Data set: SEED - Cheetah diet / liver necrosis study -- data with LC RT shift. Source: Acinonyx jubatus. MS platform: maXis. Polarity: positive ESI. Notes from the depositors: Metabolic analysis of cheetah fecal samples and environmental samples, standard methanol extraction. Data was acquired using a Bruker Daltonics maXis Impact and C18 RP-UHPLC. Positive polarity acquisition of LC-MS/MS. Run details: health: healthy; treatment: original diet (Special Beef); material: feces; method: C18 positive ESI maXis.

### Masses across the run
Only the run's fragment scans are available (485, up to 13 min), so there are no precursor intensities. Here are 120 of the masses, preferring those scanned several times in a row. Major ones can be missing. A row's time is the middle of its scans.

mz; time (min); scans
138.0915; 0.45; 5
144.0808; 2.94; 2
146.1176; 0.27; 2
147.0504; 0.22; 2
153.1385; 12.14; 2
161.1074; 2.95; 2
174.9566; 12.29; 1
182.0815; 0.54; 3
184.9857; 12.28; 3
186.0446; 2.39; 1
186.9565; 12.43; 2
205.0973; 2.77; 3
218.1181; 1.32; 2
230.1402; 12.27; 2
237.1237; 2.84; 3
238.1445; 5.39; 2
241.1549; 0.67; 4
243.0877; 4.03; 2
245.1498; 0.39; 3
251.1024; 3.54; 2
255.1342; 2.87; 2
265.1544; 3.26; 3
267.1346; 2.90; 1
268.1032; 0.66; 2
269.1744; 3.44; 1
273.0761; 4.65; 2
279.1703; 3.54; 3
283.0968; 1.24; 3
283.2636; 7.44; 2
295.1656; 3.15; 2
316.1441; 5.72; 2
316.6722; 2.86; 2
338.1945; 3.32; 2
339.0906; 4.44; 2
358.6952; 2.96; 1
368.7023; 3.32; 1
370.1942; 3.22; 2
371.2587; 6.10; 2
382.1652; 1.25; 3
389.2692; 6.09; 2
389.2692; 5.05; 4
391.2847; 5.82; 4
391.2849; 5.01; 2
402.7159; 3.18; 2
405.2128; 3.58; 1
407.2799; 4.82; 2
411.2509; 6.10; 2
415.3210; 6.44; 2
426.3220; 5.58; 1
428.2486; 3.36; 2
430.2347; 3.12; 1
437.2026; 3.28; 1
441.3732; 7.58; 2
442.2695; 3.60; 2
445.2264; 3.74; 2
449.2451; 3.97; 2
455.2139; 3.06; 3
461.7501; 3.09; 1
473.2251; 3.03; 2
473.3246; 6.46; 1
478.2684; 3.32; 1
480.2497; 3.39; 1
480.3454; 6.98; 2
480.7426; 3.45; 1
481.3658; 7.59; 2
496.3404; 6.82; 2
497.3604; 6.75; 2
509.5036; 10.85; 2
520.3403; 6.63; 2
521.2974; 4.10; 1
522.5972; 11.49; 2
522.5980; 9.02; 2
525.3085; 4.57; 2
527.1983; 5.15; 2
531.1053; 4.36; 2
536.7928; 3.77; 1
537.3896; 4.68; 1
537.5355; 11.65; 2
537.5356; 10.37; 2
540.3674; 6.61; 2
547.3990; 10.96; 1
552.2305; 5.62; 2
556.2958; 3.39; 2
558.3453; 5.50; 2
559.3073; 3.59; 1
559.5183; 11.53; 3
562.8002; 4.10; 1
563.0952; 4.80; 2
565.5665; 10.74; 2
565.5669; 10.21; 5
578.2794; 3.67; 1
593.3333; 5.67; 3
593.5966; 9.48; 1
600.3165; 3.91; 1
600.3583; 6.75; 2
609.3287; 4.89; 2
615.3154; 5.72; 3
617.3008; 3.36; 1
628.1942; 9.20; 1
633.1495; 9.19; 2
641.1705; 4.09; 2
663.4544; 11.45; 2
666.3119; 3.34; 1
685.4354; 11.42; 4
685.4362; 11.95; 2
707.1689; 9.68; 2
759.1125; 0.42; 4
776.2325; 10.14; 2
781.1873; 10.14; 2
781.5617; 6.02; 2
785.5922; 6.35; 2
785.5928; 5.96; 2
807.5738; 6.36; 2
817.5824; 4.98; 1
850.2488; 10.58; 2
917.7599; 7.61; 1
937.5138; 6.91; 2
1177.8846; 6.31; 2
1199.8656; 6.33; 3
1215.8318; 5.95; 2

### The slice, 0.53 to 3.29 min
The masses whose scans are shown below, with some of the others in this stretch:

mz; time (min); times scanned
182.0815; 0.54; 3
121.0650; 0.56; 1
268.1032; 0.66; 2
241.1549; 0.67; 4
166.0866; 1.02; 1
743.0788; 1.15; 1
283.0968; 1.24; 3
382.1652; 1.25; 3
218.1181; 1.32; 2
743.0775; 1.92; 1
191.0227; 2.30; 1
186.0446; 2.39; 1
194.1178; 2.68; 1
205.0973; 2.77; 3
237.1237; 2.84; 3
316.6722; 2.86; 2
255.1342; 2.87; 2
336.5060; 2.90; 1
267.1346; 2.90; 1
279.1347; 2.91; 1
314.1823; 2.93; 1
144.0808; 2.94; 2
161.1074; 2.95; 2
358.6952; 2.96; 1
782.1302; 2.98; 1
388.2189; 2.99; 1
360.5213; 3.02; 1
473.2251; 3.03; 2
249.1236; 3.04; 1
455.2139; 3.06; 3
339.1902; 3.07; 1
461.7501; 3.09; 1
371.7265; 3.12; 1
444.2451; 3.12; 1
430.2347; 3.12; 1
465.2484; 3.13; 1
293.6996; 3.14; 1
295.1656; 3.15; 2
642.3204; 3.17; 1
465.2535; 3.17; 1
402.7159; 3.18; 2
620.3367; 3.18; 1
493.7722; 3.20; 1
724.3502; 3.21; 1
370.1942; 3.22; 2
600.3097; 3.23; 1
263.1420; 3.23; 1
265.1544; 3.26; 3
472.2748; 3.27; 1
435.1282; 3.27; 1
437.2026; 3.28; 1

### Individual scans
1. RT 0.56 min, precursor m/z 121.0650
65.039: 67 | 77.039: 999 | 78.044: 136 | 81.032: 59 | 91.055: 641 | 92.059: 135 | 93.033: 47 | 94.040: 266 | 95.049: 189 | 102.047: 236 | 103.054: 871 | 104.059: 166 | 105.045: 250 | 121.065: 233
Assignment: Composition C8H9O+; not identified further. Confidence 1.00.
Peak formulas, by exact mass:
- 65.039 C5H5+ loss of C3H4O
- 77.039 C6H5+ loss of C2H4O
- 91.055 C7H7+ loss of CH2O
- 93.033 C6H5O+ loss of C2H4
- 95.049 C6H7O+ loss of C2H2
- 102.047 C8H6+•
- 103.054 C8H7+ loss of H2O
- 121.065 C8H9O+ (precursor)

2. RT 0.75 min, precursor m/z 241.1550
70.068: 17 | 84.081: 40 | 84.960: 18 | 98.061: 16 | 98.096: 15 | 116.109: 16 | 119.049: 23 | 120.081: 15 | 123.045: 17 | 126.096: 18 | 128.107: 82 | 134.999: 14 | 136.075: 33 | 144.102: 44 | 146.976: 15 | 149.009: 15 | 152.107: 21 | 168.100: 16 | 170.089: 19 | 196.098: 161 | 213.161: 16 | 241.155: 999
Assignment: Composition C12H21N2O3+; not identified further. Confidence 0.95.
Peak formulas, by exact mass:
- 84.081 C5H10N+
- 98.061 C5H8NO+
- 119.049 C8H7O+
- 120.081 C8H10N+
- 123.045 C7H7O2+
- 128.107 C7H14NO+
- 144.102 C7H14NO2+ loss of C5H7NO
- 152.107 C9H14NO+ loss of C3H7NO2
- 196.098 C10H14NO3+ loss of C2H7N
- 241.155 C12H21N2O3+ (precursor)

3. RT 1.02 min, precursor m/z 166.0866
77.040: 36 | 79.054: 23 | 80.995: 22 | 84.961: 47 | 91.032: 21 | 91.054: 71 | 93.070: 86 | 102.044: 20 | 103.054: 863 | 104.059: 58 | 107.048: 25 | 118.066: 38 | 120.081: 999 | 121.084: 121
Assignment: Phenylalanine, C9H11NO2, [M+H]+, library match (level 2). SMILES NC(Cc1ccccc1)C(=O)O. (Carboxylic acids and derivatives).
Peak formulas, by exact mass:
- 79.054 C6H7+ from *c1ccccc1
- 91.054 C7H7+ benzyl/tropylium
- 93.070 C7H9+ from *Cc1ccccc1
- 103.054 C8H7+ loss of CH5NO2
- 120.081 C8H10N+ phenylalanine immonium

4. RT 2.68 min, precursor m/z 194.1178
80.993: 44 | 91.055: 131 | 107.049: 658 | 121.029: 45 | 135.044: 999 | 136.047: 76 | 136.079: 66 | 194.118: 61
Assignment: Composition C11H16NO2+; not identified further. Confidence 1.00.
Possible structures (probability):
- (4-carboxyphenyl)methyl-trimethylazanium, C[N+](C)(C)Cc1ccc(C(=O)O)cc1 as [M]+ 0.14
- 2-phenyl-2-(trimethylazaniumyl)acetate, C[N+](C)(C)C(C(=O)[O-])c1ccccc1 as [M+H]+ 0.03
- C[N+](C)(C)CC(=O)c1ccc(O)cc1 as [M]+ (in silico) 0.03
- other 0.80
Peak formulas, by exact mass:
- 91.055 C7H7+
- 107.049 C7H7O+ loss of C4H9NO
- 121.029 C7H5O2+ loss of C4H11N
- 135.044 C8H7O2+ loss of C3H9N
- 194.118 C11H16NO2+ (precursor)

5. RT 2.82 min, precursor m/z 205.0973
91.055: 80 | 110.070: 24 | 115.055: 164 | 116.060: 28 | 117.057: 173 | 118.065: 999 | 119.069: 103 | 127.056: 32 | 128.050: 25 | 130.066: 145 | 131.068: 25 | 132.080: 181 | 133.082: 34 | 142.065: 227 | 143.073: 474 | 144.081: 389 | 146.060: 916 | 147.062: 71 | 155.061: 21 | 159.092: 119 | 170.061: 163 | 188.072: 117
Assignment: C11H12N2O2, seen as [M+H]+. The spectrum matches Tryptophan, NC(Cc1c[nH]c2ccccc12)C(=O)O (MSI level 2).
Peak formulas, by exact mass:
- 91.055 C7H7+
- 115.055 C9H7+ loss of C2H6N2O2
- 117.057 C8H7N+•
- 118.065 C8H8N+ from *c1c[nH]c2ccccc12
- 130.066 C9H8N+ indolylmethyl (quinolinium)
- 132.080 C9H10N+ from *Cc1c[nH]c2ccccc12
- 142.065 C10H8N+ loss of CH5NO2
- 143.073 C10H9N+•
- 144.081 C10H10N+ loss of CH3NO2
- 146.060 C9H8NO+ loss of C2H5NO
- 159.092 C10H11N2+ tryptophan immonium
- 170.061 C11H8NO+ loss of H2O + NH3
- 188.072 C11H10NO2+ loss of NH3

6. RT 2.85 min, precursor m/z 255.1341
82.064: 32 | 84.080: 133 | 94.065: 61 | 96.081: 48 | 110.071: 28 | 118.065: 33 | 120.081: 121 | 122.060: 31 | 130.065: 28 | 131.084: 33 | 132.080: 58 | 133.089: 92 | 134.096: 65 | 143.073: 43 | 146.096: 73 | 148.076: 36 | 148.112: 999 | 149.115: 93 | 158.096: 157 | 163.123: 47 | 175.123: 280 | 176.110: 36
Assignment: Likely formula C12H18N2O4 ([M+H]+, ion C12H19N2O4+). Confidence 0.90.
Peak formulas, by exact mass:
- 84.080 C5H10N+
- 94.065 C6H8N+
- 96.081 C6H10N+
- 120.081 C8H10N+
- 132.080 C9H10N+
- 146.096 C10H12N+
- 148.112 C10H14N+
- 158.096 C11H12N+
- 163.123 C10H15N2+ loss of C2H4O4
- 175.123 C11H15N2+ loss of CH4O4

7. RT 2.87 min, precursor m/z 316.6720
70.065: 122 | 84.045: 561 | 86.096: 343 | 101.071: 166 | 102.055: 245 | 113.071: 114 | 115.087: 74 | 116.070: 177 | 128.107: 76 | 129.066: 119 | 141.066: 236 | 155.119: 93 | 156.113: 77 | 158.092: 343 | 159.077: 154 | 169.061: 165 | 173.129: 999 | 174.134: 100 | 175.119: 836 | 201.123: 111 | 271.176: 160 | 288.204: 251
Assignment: By mass alone: 115.087 C5H11N2O+, 113.071 C5H9N2O+, 102.055 C4H8NO2+, 101.071 C4H9N2O+, 86.096 C5H12N+, 84.045 C4H6NO+, 70.065 C4H8N+.

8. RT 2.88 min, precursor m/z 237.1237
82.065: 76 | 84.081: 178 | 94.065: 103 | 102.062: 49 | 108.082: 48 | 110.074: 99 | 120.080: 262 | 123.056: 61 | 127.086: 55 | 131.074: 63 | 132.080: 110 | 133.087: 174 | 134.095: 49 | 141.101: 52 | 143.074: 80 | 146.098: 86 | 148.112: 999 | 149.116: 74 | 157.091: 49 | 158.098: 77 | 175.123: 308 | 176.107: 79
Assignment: Comes out with scan 6, and the two masses fit one molecule, C12H18N2O4, as [M+H]+ there and [M+H-H2O]+ here. That would make the ion C12H17N2O3+.
Peak formulas, by exact mass:
- 82.065 C5H8N+
- 84.081 C5H10N+
- 94.065 C6H8N+
- 120.080 C8H10N+
- 123.056 C6H7N2O+
- 127.086 C6H11N2O+
- 132.080 C9H10N+
- 148.112 C10H14N+ loss of C2H3NO3
- 158.098 C11H12N+ loss of CH5NO3
- 175.123 C11H15N2+ loss of CH2O3
- 176.107 C11H14NO+ loss of CH3NO2

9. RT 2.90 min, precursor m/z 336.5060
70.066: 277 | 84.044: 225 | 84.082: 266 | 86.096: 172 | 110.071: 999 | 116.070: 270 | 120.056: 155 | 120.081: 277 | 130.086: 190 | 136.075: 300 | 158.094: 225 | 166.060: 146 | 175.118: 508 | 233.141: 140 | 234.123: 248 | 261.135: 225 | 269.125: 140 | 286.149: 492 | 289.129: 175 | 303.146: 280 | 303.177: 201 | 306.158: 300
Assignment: By mass alone: 130.086 C6H12NO2+, 120.081 C8H10N+, 120.056 C6H6N3+, 116.070 C5H10NO2+, 110.071 C5H8N3+, 86.096 C5H12N+, 84.044 C4H6NO+, 70.066 C4H8N+.

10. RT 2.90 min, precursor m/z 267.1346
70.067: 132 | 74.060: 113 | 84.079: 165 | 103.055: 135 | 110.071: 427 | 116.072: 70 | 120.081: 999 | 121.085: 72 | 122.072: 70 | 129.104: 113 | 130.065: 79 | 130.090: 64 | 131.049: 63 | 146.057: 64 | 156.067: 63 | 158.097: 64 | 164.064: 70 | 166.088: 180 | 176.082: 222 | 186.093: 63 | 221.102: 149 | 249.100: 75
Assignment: Tentatively H-Thr-Phe-OH, CC(O)C(N)C(=O)NC(Cc1ccccc1)C(=O)O or a related isomer (C13H18N2O4, [M+H]+).

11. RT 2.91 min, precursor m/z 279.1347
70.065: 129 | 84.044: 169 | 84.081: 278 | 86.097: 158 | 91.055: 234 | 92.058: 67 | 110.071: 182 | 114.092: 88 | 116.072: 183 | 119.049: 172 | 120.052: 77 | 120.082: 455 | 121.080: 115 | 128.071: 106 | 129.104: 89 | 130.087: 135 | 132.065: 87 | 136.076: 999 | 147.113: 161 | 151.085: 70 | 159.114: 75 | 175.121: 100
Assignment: Tentatively tyrosyl-proline, NC(Cc1ccc(O)cc1)C(=O)N1CCCC1C(=O)O or a related isomer (C14H18N2O4, [M+H]+). Confidence 0.53. Likely class: Carboxylic acids and derivatives.
Possible structures for C14H18N2O4 [M+H]+ (probability):
- tyrosyl-proline, NC(Cc1ccc(O)cc1)C(=O)N1CCCC1C(=O)O 0.17
- other 0.83
Peak formulas, by exact mass:
- 70.065 C4H8N+
- 84.044 C4H6NO+
- 84.081 C5H10N+
- 86.097 C5H12N+
- 91.055 C7H7+
- 114.092 C6H12NO+
- 116.072 C5H10NO2+
- 119.049 C8H7O+
- 128.071 C6H10NO2+
- 130.087 C6H12NO2+
- 132.065 C5H10NO3+
- 136.076 C8H10NO+
- 147.113 C6H15N2O2+
- 159.114 C7H15N2O2+

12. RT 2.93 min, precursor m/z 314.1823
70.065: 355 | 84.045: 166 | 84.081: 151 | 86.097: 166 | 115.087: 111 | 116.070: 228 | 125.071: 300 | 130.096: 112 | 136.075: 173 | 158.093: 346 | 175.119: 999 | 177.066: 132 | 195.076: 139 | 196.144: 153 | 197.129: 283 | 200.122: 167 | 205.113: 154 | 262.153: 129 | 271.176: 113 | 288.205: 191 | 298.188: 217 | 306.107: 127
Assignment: Ion formula probably C13H24N5O4+. The call may need more than this one scan. Confidence 0.62.
Peak formulas, by exact mass:
- 70.065 C4H8N+
- 84.045 C4H6NO+
- 84.081 C5H10N+
- 86.097 C5H12N+
- 115.087 C5H11N2O+
- 116.070 C5H10NO2+
- 125.071 C6H9N2O+
- 136.075 C8H10NO+
- 158.093 C6H12N3O2+
- 175.119 C6H15N4O2+
- 195.076 C7H9N5O2+•
- 197.129 C10H17N2O2+
- 271.176 C12H23N4O3+ loss of HNCO

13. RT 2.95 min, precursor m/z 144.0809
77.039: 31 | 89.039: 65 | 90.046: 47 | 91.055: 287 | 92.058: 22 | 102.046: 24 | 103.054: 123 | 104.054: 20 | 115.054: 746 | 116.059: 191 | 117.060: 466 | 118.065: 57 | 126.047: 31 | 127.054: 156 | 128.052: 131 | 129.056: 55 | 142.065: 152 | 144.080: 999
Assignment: Composition C10H10N+; not identified further. Confidence 1.00. Likely class: Indoles and derivatives.
Peak formulas, by exact mass:
- 77.039 C6H5+ loss of C4H5N
- 89.039 C7H5+ loss of C3H5N
- 91.055 C7H7+ loss of C3H3N
- 103.054 C8H7+ loss of C2H3N
- 115.054 C9H7+ loss of CH3N
- 127.054 C10H7+ loss of NH3
- 144.080 C10H10N+ (precursor)

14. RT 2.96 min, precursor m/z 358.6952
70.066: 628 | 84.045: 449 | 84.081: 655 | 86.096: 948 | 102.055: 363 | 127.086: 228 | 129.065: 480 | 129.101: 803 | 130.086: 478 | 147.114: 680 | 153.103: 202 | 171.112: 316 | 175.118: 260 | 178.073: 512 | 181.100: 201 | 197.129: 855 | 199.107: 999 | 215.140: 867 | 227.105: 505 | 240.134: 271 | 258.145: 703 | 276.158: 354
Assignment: By mass alone: 147.114 C6H15N2O2+, 130.086 C6H12NO2+, 129.065 C5H9N2O2+, 127.086 C6H11N2O+, 102.055 C4H8NO2+, 86.096 C5H12N+, 84.081 C5H10N+, 84.045 C4H6NO+.

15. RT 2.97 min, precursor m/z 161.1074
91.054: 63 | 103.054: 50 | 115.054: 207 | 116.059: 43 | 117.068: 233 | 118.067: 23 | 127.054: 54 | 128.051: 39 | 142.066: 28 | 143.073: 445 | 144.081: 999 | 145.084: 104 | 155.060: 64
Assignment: [M+H]+ of C10H12N2, probably Tryptamine, NCCc1c[nH]c2ccccc12. Confidence 0.83.
Possible structures for C10H12N2 [M+H]+ (probability):
- Tryptamine, NCCc1c[nH]c2ccccc12 0.83
- other 0.17
Peak formulas, by exact mass:
- 91.054 C7H7+ loss of C3H6N2
- 103.054 C8H7+ loss of C2H6N2
- 115.054 C9H7+ loss of CH6N2
- 143.073 C10H9N+•
- 144.081 C10H10N+ loss of NH3

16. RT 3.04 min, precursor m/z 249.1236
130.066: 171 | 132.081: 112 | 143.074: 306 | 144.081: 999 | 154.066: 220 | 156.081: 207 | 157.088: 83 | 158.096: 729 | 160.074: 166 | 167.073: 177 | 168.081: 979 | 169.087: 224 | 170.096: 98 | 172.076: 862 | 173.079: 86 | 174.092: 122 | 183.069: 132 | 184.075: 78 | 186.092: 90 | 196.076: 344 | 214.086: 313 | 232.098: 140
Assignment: Likely formula C13H16N2O3 ([M+H]+, ion C13H17N2O3+). Confidence 0.82.
Possible structures for C13H16N2O3 [M+H]+ (probability):
- 2-amino-3-[2-(2-hydroxyethyl)-1H-indol-3-yl]propanoic acid, NC(Cc1c(CCO)[nH]c2ccccc12)C(=O)O 0.26
- NC(CC12COCC1Nc1ccccc12)C(=O)O 0.06
- NC(CC12CCOC1Nc1ccccc12)C(=O)O 0.04
- NC(CC12OCCC1Nc1ccccc12)C(=O)O 0.04
- other 0.60
Peak formulas, by exact mass:
- 130.066 C9H8N+
- 132.081 C9H10N+
- 143.074 C10H9N+•
- 144.081 C10H10N+
- 154.066 C11H8N+
- 156.081 C11H10N+ loss of C2H7NO3
- 158.096 C11H12N+ loss of C2H5NO3
- 167.073 C12H9N+•
- 168.081 C12H10N+
- 170.096 C12H12N+ loss of CH5NO3
- 172.076 C11H10NO+ loss of C2H7NO2
- 174.092 C11H12NO+ loss of C2H5NO2
- 183.069 C12H9NO+•
- 184.075 C12H10NO+
- 186.092 C12H12NO+ loss of CH5NO2
- 196.076 C13H10NO+ loss of 2 H2O + NH3
- 214.086 C13H12NO2+ loss of H2O + NH3
- 232.098 C13H14NO3+ loss of NH3

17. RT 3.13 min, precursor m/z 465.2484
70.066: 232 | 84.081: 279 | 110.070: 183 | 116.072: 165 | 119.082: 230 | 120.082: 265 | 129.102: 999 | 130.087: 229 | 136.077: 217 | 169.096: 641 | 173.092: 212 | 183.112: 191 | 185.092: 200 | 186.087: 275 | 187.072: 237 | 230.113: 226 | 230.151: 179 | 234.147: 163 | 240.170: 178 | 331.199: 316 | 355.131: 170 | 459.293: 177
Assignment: By mass alone: 173.092 C7H13N2O3+, 129.102 C6H13N2O+, 119.082 C4H11N2O2+, 84.081 C5H10N+.

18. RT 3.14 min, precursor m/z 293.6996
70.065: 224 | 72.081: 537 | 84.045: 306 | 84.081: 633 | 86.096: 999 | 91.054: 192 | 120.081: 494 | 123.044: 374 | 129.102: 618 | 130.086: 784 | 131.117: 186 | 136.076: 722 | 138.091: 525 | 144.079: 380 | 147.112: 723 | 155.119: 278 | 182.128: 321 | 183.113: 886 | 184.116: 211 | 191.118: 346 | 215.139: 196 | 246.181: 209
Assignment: By mass alone: 91.054 C7H7+, 86.096 C5H12N+, 84.081 C5H10N+, 84.045 C4H6NO+, 72.081 C4H10N+, 70.065 C4H8N+.

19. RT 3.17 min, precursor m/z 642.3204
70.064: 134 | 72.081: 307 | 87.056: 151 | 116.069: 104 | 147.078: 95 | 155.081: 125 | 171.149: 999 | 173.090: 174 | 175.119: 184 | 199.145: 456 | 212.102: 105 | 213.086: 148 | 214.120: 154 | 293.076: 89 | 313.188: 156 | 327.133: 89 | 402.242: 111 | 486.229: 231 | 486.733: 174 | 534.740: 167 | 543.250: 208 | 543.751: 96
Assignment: By mass alone: 171.149 C9H19N2O+, 87.056 C3H7N2O+, 72.081 C4H10N+.

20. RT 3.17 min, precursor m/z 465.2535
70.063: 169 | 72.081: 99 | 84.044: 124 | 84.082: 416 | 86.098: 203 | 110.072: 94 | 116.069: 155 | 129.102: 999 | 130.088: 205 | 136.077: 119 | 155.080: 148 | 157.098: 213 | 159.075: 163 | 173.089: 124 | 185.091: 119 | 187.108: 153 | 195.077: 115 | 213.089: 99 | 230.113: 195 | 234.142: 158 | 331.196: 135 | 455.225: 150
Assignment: By mass alone: 157.098 C7H13N2O2+, 110.072 C5H8N3+, 84.044 C4H6NO+, 72.081 C4H10N+.

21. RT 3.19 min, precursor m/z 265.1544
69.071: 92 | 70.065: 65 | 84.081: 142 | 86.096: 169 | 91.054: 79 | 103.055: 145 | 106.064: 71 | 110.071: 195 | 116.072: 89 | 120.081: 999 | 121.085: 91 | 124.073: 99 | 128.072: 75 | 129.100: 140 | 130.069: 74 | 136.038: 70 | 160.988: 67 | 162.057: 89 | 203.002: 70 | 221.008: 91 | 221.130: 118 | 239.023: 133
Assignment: Tentatively Phenylalanylvaline, CC(C)C(NC(=O)C(N)Cc1ccccc1)C(=O)O or a related isomer (C14H20N2O3, [M+H]+). Confidence 0.56. Likely class: Carboxylic acids and derivatives.
Possible structures for C14H20N2O3 [M+H]+ (probability):
- Phenylalanylvaline, CC(C)C(NC(=O)C(N)Cc1ccccc1)C(=O)O 0.16
- other 0.84
Peak formulas, by exact mass:
- 70.065 C4H8N+
- 84.081 C5H10N+
- 86.096 C5H12N+
- 91.054 C7H7+
- 103.055 C8H7+
- 120.081 C8H10N+

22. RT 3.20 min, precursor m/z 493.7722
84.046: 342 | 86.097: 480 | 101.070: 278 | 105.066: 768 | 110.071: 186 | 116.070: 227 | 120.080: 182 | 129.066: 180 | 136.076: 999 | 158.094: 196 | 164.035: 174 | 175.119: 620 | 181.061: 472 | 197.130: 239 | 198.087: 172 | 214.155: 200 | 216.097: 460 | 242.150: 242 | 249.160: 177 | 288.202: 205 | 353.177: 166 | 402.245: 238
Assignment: By mass alone: 136.076 C8H10NO+, 129.066 C5H9N2O2+, 120.080 C8H10N+, 110.071 C5H8N3+, 105.066 C3H9N2O2+, 86.097 C5H12N+.

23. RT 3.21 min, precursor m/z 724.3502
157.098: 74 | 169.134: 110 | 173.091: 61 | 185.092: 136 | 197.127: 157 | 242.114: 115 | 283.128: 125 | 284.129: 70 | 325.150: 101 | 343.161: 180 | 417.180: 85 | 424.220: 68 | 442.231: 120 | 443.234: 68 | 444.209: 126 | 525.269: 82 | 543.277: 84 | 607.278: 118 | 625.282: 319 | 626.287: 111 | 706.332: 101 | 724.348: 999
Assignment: Likely formula C32H49N7O12 ([M+H]+, ion C32H50N7O12+). This scan alone may not settle the call. Confidence 0.79.
Possible structures for C32H49N7O12 [M+H]+ (probability):
- CC(C)C(N)C(=O)N1CCCC1C(=O)NC(CO)C(=O)NCC(=O)NC(C(=O)NC(C(=O)NC(Cc1ccc(O)cc1)C(=O)O)C(C)O)C(C)O (in silico) 0.14
- other 0.86
Peak formulas, by exact mass:
- 157.098 C7H13N2O2+
- 169.134 C9H17N2O+
- 185.092 C8H13N2O3+
- 197.127 C8H15N5O+•
- 242.114 C10H16N3O4+
- 284.129 C17H18NO3+
- 417.180 C22H27NO7+•
- 424.220 C19H30N5O6+
- 543.277 C23H39N6O9+
- 625.282 C27H41N6O11+ loss of C5H9NO
- 724.348 C32H50N7O12+ (precursor)

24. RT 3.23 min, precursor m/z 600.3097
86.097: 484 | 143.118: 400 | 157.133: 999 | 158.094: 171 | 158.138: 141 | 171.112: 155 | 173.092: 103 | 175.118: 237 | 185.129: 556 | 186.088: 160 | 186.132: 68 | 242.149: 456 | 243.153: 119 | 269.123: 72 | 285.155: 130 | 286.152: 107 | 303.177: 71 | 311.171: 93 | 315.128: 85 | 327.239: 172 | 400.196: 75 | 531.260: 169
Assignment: By mass alone: 173.092 C7H13N2O3+, 143.118 C7H15N2O+, 86.097 C5H12N+.

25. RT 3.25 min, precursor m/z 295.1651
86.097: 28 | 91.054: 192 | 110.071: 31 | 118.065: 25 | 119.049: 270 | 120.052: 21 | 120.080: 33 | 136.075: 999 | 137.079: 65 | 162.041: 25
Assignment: Level 2: H-Tyr-Leu-OH | C15H22N2O4 | [M+H]+ | CC(C)CC(NC(=O)C(N)Cc1ccc(O)cc1)C(=O)O Ambiguous: H-Tyr-Ile-OH (CCC(C)C(NC(=O)C(N)Cc1ccc(O)cc1)C(=O)O) fits too. (Carboxylic acids and derivatives).
Peak formulas, by exact mass:
- 86.097 C5H12N+
- 91.054 C7H7+
- 119.049 C8H7O+
- 136.075 C8H10NO+

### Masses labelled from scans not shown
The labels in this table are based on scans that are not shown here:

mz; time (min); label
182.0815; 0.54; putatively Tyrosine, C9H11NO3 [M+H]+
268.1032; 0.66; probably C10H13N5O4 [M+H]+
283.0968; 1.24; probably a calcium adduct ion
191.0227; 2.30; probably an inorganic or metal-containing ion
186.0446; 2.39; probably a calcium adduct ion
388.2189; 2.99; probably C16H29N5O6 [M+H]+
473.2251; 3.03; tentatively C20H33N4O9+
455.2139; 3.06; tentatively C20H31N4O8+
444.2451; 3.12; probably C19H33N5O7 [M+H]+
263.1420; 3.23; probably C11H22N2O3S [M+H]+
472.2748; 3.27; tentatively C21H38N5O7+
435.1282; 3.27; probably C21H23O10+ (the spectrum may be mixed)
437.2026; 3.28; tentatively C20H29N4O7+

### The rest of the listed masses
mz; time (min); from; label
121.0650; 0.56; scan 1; C8H9O+
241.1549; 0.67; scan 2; C12H21N2O3+
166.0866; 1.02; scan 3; putatively Phenylalanine, C9H11NO2 [M+H]+
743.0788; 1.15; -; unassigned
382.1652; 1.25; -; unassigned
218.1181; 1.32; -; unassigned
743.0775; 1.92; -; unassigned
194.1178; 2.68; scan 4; C11H16NO2+
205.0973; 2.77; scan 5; putatively Tryptophan, C11H12N2O2 [M+H]+
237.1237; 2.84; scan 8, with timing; probably [M+H-H2O]+ of the molecule that gives 255.1342 (C12H18N2O4)
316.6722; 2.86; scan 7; unassigned
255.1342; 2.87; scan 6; probably C12H18N2O4 [M+H]+
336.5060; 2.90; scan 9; unassigned
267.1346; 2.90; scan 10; tentatively H-Thr-Phe-OH or an isomer, C13H18N2O4 [M+H]+
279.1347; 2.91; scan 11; tentatively tyrosyl-proline or an isomer, C14H18N2O4 [M+H]+
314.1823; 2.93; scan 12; tentatively C13H24N5O4+
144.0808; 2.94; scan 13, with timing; probably [M+H-NH3]+ of the molecule that gives 161.1074 (likely Tryptamine)
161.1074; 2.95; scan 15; likely Tryptamine, C10H12N2 [M+H]+
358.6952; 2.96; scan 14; unassigned
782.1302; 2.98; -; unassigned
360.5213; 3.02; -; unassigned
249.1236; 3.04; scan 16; probably C13H16N2O3 [M+H]+
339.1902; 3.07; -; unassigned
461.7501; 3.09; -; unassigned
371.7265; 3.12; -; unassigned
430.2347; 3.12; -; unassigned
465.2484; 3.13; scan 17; unassigned
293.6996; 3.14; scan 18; unassigned
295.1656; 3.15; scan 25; putatively H-Tyr-Leu-OH or an isomer, C15H22N2O4 [M+H]+
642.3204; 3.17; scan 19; unassigned
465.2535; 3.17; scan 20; unassigned
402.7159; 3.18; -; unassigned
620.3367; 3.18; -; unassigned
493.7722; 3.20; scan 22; unassigned
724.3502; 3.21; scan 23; probably C32H49N7O12 [M+H]+
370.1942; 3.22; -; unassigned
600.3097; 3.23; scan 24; unassigned
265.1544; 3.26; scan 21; tentatively Phenylalanylvaline or an isomer, C14H20N2O3 [M+H]+

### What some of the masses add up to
- At 2.87 min, 2 masses probably come from one molecule, C12H18N2O4: 255.1342 [M+H]+ and 237.1237 [M+H-H2O]+.
- At 2.95 min, 2 masses probably come from one molecule, likely Tryptamine (C10H12N2): 161.1074 [M+H]+ and 144.0808 [M+H-NH3]+.